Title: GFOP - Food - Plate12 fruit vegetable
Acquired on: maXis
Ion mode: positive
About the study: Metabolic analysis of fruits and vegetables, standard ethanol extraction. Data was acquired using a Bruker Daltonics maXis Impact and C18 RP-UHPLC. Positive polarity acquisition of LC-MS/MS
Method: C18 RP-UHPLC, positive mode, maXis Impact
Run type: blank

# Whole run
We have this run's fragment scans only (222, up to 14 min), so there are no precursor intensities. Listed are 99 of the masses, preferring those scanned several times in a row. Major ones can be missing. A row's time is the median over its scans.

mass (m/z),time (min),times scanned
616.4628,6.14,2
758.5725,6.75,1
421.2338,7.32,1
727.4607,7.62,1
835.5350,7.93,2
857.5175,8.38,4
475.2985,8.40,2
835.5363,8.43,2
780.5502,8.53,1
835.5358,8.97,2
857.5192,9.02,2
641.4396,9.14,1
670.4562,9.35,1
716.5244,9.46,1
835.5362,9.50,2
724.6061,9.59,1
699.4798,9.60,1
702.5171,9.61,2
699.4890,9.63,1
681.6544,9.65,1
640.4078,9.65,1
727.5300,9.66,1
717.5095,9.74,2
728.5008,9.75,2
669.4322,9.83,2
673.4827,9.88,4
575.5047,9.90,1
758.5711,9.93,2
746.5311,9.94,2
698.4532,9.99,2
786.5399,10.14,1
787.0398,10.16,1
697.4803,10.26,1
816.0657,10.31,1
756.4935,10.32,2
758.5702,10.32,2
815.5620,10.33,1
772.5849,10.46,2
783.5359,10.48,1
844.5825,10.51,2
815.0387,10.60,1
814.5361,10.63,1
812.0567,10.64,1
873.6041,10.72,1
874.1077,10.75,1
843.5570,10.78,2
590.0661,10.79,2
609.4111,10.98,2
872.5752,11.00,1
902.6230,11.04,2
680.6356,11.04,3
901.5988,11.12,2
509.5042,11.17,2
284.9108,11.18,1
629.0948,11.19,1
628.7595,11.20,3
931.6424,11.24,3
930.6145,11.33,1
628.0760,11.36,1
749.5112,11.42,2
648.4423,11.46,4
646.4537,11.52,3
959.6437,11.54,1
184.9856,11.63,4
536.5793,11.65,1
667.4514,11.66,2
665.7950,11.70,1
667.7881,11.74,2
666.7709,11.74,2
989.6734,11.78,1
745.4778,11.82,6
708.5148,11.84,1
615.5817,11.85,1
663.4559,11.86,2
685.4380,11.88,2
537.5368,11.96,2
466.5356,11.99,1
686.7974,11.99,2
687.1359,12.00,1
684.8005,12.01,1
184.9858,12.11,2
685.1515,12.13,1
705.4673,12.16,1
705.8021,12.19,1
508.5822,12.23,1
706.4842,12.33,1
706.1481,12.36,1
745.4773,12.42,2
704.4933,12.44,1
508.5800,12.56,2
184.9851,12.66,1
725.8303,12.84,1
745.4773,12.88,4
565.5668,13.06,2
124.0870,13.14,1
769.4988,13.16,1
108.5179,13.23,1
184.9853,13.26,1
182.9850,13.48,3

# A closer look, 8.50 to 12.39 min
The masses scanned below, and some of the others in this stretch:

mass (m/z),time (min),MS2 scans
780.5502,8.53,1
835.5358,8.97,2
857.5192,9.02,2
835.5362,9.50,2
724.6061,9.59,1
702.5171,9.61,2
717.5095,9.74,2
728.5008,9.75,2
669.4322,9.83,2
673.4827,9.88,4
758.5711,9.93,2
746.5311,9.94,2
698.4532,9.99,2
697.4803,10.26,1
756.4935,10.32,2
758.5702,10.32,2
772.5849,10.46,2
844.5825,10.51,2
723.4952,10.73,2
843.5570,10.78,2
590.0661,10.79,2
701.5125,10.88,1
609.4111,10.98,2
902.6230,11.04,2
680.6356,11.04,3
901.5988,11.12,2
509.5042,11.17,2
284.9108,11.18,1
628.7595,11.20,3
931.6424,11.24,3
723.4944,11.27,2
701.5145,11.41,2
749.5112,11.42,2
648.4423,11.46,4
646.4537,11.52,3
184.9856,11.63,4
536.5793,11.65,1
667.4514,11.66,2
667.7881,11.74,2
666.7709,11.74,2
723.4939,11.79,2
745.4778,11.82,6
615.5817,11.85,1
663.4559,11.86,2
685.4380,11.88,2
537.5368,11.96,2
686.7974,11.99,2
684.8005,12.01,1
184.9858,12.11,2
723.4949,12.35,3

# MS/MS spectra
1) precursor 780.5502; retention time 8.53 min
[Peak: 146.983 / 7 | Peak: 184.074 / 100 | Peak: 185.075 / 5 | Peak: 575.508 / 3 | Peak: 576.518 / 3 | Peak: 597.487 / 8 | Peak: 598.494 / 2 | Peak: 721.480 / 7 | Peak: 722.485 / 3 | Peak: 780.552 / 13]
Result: Ion formula probably C42H80NNaO8P+. (p = 0.62). Class: Glycerophospholipids.
Fragment ions: 780.552 = C42H80NNaO8P+ precursor | 721.480 = C39H71NaO8P+ loss of C3H9N | 146.983 = C2H5NaO4P+

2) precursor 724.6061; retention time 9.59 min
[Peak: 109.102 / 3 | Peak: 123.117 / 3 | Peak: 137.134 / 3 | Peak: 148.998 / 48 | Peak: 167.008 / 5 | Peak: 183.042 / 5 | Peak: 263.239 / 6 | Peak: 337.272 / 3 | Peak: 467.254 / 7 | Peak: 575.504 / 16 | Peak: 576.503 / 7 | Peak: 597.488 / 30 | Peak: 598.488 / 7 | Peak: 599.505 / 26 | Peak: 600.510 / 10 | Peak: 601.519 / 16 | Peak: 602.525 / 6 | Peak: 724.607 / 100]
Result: By mass alone: 123.117 C9H15+, 109.102 C8H13+.

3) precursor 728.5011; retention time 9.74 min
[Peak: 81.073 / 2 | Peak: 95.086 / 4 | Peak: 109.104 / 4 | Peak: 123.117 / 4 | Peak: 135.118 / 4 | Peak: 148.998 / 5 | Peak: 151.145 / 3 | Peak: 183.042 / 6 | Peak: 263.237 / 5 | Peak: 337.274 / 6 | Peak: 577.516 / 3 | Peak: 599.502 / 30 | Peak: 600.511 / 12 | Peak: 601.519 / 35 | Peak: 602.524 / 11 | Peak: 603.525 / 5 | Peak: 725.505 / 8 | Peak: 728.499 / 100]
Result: By mass alone: 123.117 C9H15+, 95.086 C7H11+.

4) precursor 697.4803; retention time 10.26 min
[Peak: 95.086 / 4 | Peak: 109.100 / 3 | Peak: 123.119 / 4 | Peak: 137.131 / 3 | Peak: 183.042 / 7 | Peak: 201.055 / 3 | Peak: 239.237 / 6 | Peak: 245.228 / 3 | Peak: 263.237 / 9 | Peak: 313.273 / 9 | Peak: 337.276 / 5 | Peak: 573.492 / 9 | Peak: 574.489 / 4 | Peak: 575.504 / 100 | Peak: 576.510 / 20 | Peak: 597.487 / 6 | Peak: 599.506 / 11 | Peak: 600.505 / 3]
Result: C39H70O8P+; most likely C39H69O8P as [M+H]+. No structure assigned. (p = 0.82).
Fragment ions: 599.506 = C39H67O4+ loss of H3PO4 | 597.487 = C39H65O4+ | 575.504 = C37H67O4+ loss of C2H3O4P | 573.492 = C37H65O4+ loss of C2H5O4P | 337.276 = C21H37O3+ | 313.273 = C19H37O3+ | 263.237 = C18H31O+ | 239.237 = C16H31O+ | 183.042 = C5H12O5P+ | 95.086 = C7H11+

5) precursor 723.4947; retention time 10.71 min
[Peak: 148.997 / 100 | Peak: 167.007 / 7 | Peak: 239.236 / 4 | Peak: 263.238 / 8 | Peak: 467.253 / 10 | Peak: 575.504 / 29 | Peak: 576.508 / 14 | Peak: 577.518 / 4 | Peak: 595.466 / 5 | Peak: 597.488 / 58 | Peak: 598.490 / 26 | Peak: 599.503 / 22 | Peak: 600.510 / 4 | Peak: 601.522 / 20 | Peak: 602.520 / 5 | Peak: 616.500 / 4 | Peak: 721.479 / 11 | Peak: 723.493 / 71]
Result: Tentatively CCCCCC=CCC=CCCCCCCCC(=O)OCC(COP(=O)(O)OCC)OC(=O)CCCCCCCCCCCCCCC or a related isomer (C39H73O8P, [M+Na]+). (p = 0.53).
Fragment ions: 723.493 = C39H73NaO8P+ precursor | 599.503 = C37H68NaO4+ loss of C2H5O4P | 467.253 = C23H41NaO6P+ | 263.238 = C18H31O+ | 167.007 = C2H9NaO5P+ | 148.997 = C2H7NaO4P+

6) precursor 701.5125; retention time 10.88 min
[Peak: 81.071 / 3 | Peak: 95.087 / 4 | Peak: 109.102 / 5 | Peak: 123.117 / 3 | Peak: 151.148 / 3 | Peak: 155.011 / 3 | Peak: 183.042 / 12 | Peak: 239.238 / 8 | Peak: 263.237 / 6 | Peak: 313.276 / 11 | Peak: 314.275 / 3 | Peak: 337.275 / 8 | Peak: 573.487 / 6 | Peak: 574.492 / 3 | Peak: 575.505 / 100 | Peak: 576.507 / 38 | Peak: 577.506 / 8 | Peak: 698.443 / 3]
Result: Tentatively 1-palmitoyl-2-linoleoyl-glycero-3-phosphoethanol, CCCCCC=CCC=CCCCCCCCC(=O)OC(COC(=O)CCCCCCCCCCCCCCC)COP(=O)(O)OCC or a related isomer (C39H73O8P, [M+H]+). (p = 0.56).
Fragment ions: 575.505 = C37H67O4+ loss of C2H7O4P | 573.487 = C37H65O4+ | 337.275 = C21H37O3+ | 313.276 = C19H37O3+ | 263.237 = C18H31O+ | 239.238 = C16H31O+ | 183.042 = C5H12O5P+ | 109.102 = C8H13+

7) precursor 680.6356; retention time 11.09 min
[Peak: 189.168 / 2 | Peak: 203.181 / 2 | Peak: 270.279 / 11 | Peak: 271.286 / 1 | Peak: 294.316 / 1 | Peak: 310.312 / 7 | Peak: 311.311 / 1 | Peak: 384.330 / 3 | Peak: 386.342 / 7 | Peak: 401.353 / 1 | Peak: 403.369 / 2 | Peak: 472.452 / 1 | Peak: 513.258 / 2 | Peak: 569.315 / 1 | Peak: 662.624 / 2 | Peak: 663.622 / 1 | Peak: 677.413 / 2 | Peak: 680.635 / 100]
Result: Tentative formulas, best first: C46H82NO2+, score 0.93. Assuming C46H82NO2+: assigned product ions: 662.624 C46H80NO+, 472.452 C32H58NO+, 386.342 C26H44NO+, 310.312 C20H40NO+, 294.316 C20H40N+, 270.279 C17H36NO+. Precursor loses H2O to 662.624.

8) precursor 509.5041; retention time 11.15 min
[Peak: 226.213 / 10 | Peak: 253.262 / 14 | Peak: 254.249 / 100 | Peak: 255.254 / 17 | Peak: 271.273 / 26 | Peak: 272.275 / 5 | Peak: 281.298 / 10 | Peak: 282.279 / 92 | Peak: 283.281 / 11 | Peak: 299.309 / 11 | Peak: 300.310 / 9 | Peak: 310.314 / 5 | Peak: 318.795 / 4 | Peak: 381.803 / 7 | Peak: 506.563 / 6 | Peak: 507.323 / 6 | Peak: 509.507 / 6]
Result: [M+H]+ of C32H64N2O2; probably N-[2-(tetradecanoylamino)ethyl]hexadecanamide, CCCCCCCCCCCCCCCC(=O)NCCNC(=O)CCCCCCCCCCCCC or a near isomer. A better scan would help confirm this. (p = 0.72).
Fragment ions: 509.507 = C32H65N2O2+ precursor | 282.279 = C18H36NO+ | 271.273 = C16H35N2O+ | 254.249 = C16H32NO+

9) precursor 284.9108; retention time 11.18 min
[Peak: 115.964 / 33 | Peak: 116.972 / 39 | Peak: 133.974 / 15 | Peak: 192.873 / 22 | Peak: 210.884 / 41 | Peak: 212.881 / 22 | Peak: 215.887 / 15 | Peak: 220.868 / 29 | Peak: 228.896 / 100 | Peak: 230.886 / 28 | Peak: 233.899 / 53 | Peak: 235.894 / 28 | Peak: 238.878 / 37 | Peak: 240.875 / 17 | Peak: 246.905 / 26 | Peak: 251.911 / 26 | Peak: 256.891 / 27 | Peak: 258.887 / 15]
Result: Likely inorganic or metal-containing ion. (p = 0.80)

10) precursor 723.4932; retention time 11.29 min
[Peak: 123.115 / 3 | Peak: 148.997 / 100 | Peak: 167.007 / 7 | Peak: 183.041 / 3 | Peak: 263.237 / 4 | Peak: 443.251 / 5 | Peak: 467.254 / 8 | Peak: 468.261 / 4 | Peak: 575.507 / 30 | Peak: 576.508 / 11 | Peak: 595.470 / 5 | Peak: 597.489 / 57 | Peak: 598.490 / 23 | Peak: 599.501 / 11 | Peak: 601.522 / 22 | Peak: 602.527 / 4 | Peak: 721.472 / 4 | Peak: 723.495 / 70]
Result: Tentatively CCCCCC=CCC=CCCCCCCCC(=O)OCC(COP(=O)(O)OCC)OC(=O)CCCCCCCCCCCCCCC or a related isomer (C39H73O8P, [M+Na]+). (p = 0.53).
Fragment ions: 723.495 = C39H73NaO8P+ precursor | 599.501 = C37H68NaO4+ loss of C2H5O4P | 575.507 = C37H67O4+ loss of C2H6NaO4P | 467.254 = C23H41NaO6P+ | 443.251 = C21H41NaO6P+ | 167.007 = C2H9NaO5P+ | 148.997 = C2H7NaO4P+

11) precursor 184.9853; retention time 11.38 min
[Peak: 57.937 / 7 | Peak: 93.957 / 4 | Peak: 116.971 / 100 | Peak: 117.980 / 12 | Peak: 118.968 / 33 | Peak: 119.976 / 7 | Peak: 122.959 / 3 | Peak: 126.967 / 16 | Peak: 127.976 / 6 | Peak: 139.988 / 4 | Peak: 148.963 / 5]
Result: Likely inorganic or metal-containing ion. (p = 0.80)

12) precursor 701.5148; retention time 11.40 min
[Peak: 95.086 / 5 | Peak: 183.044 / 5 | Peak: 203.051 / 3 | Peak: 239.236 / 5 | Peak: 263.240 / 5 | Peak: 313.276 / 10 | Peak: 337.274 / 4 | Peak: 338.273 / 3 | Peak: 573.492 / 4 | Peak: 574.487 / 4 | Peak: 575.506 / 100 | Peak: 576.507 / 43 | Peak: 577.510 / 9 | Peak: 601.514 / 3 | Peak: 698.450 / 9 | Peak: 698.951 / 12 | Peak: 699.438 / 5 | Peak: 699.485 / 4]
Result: C39H74O8P+; most likely C39H73O8P as [M+H]+. No structure assigned. (p = 0.89).
Fragment ions: 575.506 = C37H67O4+ loss of C2H7O4P | 239.236 = C16H31O+ | 183.044 = C12H7O2+ | 95.086 = C7H11+

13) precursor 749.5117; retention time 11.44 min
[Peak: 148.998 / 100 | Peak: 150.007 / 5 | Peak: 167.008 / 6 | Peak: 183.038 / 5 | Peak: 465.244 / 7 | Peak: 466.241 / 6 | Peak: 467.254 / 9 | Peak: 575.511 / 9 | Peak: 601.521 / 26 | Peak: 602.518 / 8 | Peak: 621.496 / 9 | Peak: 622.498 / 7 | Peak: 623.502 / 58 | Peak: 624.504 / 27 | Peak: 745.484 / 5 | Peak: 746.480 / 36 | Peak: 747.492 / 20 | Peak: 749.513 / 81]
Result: C41H75NaO8P+; most likely C41H75O8P as [M+Na]+. No structure assigned. (p = 0.96).
Fragment ions: 749.513 = C41H75NaO8P+ precursor | 621.496 = C36H71NaO4P+ loss of C5H4O4 | 601.521 = C39H69O4+ loss of C2H6NaO4P | 167.008 = C2H9NaO5P+ | 148.998 = C2H7NaO4P+

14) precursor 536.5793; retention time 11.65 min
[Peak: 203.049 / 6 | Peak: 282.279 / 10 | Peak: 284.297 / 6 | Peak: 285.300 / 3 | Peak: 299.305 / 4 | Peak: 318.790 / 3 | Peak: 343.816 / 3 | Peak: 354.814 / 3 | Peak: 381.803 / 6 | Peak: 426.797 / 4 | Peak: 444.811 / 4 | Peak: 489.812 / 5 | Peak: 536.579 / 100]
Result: Ion formula C36H74NO+; adduct and structure open. A better scan would help confirm this.

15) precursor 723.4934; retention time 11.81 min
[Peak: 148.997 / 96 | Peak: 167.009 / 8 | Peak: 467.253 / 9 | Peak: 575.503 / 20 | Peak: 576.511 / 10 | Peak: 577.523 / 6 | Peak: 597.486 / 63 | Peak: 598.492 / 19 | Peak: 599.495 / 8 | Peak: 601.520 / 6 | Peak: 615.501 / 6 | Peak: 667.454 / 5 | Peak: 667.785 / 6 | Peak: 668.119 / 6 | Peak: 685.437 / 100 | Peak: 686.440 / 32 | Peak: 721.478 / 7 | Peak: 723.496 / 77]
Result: Ion formula probably C39H73NaO8P+. (p = 0.69). Class: Glycerophospholipids.
Fragment ions: 723.496 = C39H73NaO8P+ precursor | 615.501 = C39H67O5+ | 601.520 = C37H70NaO4+ loss of C2H3O4P | 467.253 = C23H41NaO6P+ | 167.009 = C2H9NaO5P+ | 148.997 = C2H7NaO4P+

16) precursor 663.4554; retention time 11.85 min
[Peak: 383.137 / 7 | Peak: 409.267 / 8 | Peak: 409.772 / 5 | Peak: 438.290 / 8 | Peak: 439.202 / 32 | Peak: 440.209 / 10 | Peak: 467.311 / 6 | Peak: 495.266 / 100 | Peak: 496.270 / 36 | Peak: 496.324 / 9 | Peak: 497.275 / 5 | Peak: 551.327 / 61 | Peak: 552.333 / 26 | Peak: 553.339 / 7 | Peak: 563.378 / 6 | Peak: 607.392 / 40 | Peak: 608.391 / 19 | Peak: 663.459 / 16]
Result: Putatively Tris(2,4-di-tert-butylphenyl)phosphate (C42H63O4P, [M+H]+): CC(C)(C)c1ccc(OP(=O)(Oc2ccc(C(C)(C)C)cc2C(C)(C)C)Oc2ccc(C(C)(C)C)cc2C(C)(C)C)c(C(C)(C)C)c1.
Fragment ions: 663.459 = C42H64O4P+ precursor | 607.392 = C38H56O4P+ loss of C4H8 | 551.327 = C34H48O4P+ loss of C8H16 | 495.266 = C30H40O4P+ loss of C12H24 | 440.209 = C26H33O4P+• | 439.202 = C26H32O4P+

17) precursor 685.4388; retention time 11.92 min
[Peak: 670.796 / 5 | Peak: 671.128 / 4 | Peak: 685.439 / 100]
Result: Appears at about the same time as scan 16, and together they fit one molecule, C42H63O4P, as [M+H]+ there and [M+Na]+ here. So this ion is probably C42H63NaO4P+.

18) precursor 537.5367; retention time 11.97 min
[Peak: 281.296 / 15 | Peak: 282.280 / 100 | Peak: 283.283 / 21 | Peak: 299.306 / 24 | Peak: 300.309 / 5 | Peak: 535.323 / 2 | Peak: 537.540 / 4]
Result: Tentatively N-[2-(hexadecanoylamino)ethyl]hexadecanamide, CCCCCCCCCCCCCCCC(=O)NCCNC(=O)CCCCCCCCCCCCCCC or a related isomer (C34H68N2O2, [M+H]+). (p = 0.68).
Fragment ions: 537.540 = C34H69N2O2+ precursor | 299.306 = C18H39N2O+ | 282.280 = C18H36NO+ | 281.296 = C18H37N2+

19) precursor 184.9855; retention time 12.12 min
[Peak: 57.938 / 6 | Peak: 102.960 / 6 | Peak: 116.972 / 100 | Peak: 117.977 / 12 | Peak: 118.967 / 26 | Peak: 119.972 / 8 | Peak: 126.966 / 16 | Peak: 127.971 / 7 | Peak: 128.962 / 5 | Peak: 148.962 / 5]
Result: Likely inorganic or metal-containing ion. (p = 0.80)

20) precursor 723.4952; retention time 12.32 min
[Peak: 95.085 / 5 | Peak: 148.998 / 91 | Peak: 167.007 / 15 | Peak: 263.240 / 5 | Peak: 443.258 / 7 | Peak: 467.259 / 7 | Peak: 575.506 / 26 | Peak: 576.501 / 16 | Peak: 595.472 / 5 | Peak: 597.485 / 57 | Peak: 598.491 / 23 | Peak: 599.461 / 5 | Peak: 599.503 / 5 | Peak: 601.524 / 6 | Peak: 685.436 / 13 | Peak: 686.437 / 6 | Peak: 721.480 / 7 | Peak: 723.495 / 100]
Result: Tentatively CCCCCC=CCC=CCCCCCCCC(=O)OCC(COP(=O)(O)OCC)OC(=O)CCCCCCCCCCCCCCC or a related isomer (C39H73O8P, [M+Na]+). (p = 0.53).
Fragment ions: 723.495 = C39H73NaO8P+ precursor | 599.503 = C37H68NaO4+ loss of C2H5O4P | 599.461 = C38H64O3P+ | 598.491 = C37H67NaO4+• | 575.506 = C37H67O4+ loss of C2H6NaO4P | 443.258 = C23H40O6P+ | 148.998 = C2H7NaO4P+ | 95.085 = C7H11+

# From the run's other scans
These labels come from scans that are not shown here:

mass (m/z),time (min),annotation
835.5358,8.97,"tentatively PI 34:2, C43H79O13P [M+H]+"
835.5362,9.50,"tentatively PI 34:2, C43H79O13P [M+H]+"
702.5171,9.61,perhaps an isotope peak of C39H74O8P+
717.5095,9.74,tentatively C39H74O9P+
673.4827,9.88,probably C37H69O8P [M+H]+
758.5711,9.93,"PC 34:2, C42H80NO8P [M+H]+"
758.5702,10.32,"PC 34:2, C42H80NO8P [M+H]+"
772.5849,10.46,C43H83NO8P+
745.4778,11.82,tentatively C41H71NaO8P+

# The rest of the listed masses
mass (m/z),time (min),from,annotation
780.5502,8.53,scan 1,tentatively C42H80NNaO8P+
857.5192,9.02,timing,probably [M+Na]+ of the molecule that gives 835.5358 (tentatively PI 34:2)
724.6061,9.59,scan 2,not assigned
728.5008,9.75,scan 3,not assigned
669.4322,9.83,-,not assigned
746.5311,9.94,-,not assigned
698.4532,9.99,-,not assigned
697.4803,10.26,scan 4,probably C39H69O8P [M+H]+
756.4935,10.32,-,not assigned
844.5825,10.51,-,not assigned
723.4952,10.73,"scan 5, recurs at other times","tentatively CCCCCC=CCC=CCCCCCCCC(=O)OCC(COP(=O)(O)OCC)OC(=O)CCCCCCCCCCCCCCC or an isomer, C39H73O8P [M+Na]+ (perhaps background, or a peak's tail)"
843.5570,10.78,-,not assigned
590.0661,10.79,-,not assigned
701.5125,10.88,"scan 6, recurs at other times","tentatively 1-palmitoyl-2-linoleoyl-glycero-3-phosphoethanol or an isomer, C39H73O8P [M+H]+ (perhaps background, or a peak's tail)"
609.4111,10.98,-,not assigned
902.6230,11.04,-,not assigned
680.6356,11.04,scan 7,not assigned
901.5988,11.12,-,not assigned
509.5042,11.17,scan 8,"likely N-[2-(tetradecanoylamino)ethyl]hexadecanamide or an isomer, C32H64N2O2 [M+H]+, usually a lab contaminant"
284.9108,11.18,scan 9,probably an inorganic or metal-containing ion
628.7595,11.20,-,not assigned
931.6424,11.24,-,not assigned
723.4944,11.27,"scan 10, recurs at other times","tentatively CCCCCC=CCC=CCCCCCCCC(=O)OCC(COP(=O)(O)OCC)OC(=O)CCCCCCCCCCCCCCC or an isomer, C39H73O8P [M+Na]+ (perhaps background, or a peak's tail)"
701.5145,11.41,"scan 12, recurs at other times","probably C39H73O8P [M+H]+ (perhaps background, or a peak's tail)"
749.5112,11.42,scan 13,probably C41H75O8P [M+Na]+
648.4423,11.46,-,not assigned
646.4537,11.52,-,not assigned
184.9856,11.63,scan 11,probably an inorganic or metal-containing ion
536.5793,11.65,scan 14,probably C36H74NO+
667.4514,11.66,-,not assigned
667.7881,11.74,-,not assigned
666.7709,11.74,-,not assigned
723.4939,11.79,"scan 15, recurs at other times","tentatively C39H73NaO8P+ (perhaps background, or a peak's tail)"
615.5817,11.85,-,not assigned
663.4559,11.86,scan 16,"putatively Tris(2,4-di-tert-butylphenyl)phosphate, C42H63O4P [M+H]+, usually a lab contaminant"
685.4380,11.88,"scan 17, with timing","probably [M+Na]+ of the molecule that gives 663.4559 (putatively Tris(2,4-di-tert-butylphenyl)phosphate), usually a lab contaminant"
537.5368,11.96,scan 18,"tentatively N-[2-(hexadecanoylamino)ethyl]hexadecanamide or an isomer, C34H68N2O2 [M+H]+, usually a lab contaminant"
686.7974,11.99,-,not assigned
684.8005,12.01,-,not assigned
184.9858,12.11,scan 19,probably an inorganic or metal-containing ion
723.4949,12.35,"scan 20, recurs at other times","tentatively CCCCCC=CCC=CCCCCCCCC(=O)OCC(COP(=O)(O)OCC)OC(=O)CCCCCCCCCCCCCCC or an isomer, C39H73O8P [M+Na]+ (perhaps background, or a peak's tail)"

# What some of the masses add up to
- At 8.97 min, 2 masses probably come from one molecule, tentatively PI 34:2 (C43H79O13P): 835.5358 [M+H]+ and 857.5192 [M+Na]+.
- At 11.86 min, 2 masses probably come from one molecule, putatively Tris(2,4-di-tert-butylphenyl)phosphate (C42H63O4P), usually a lab contaminant: 663.4559 [M+H]+ and 685.4380 [M+Na]+.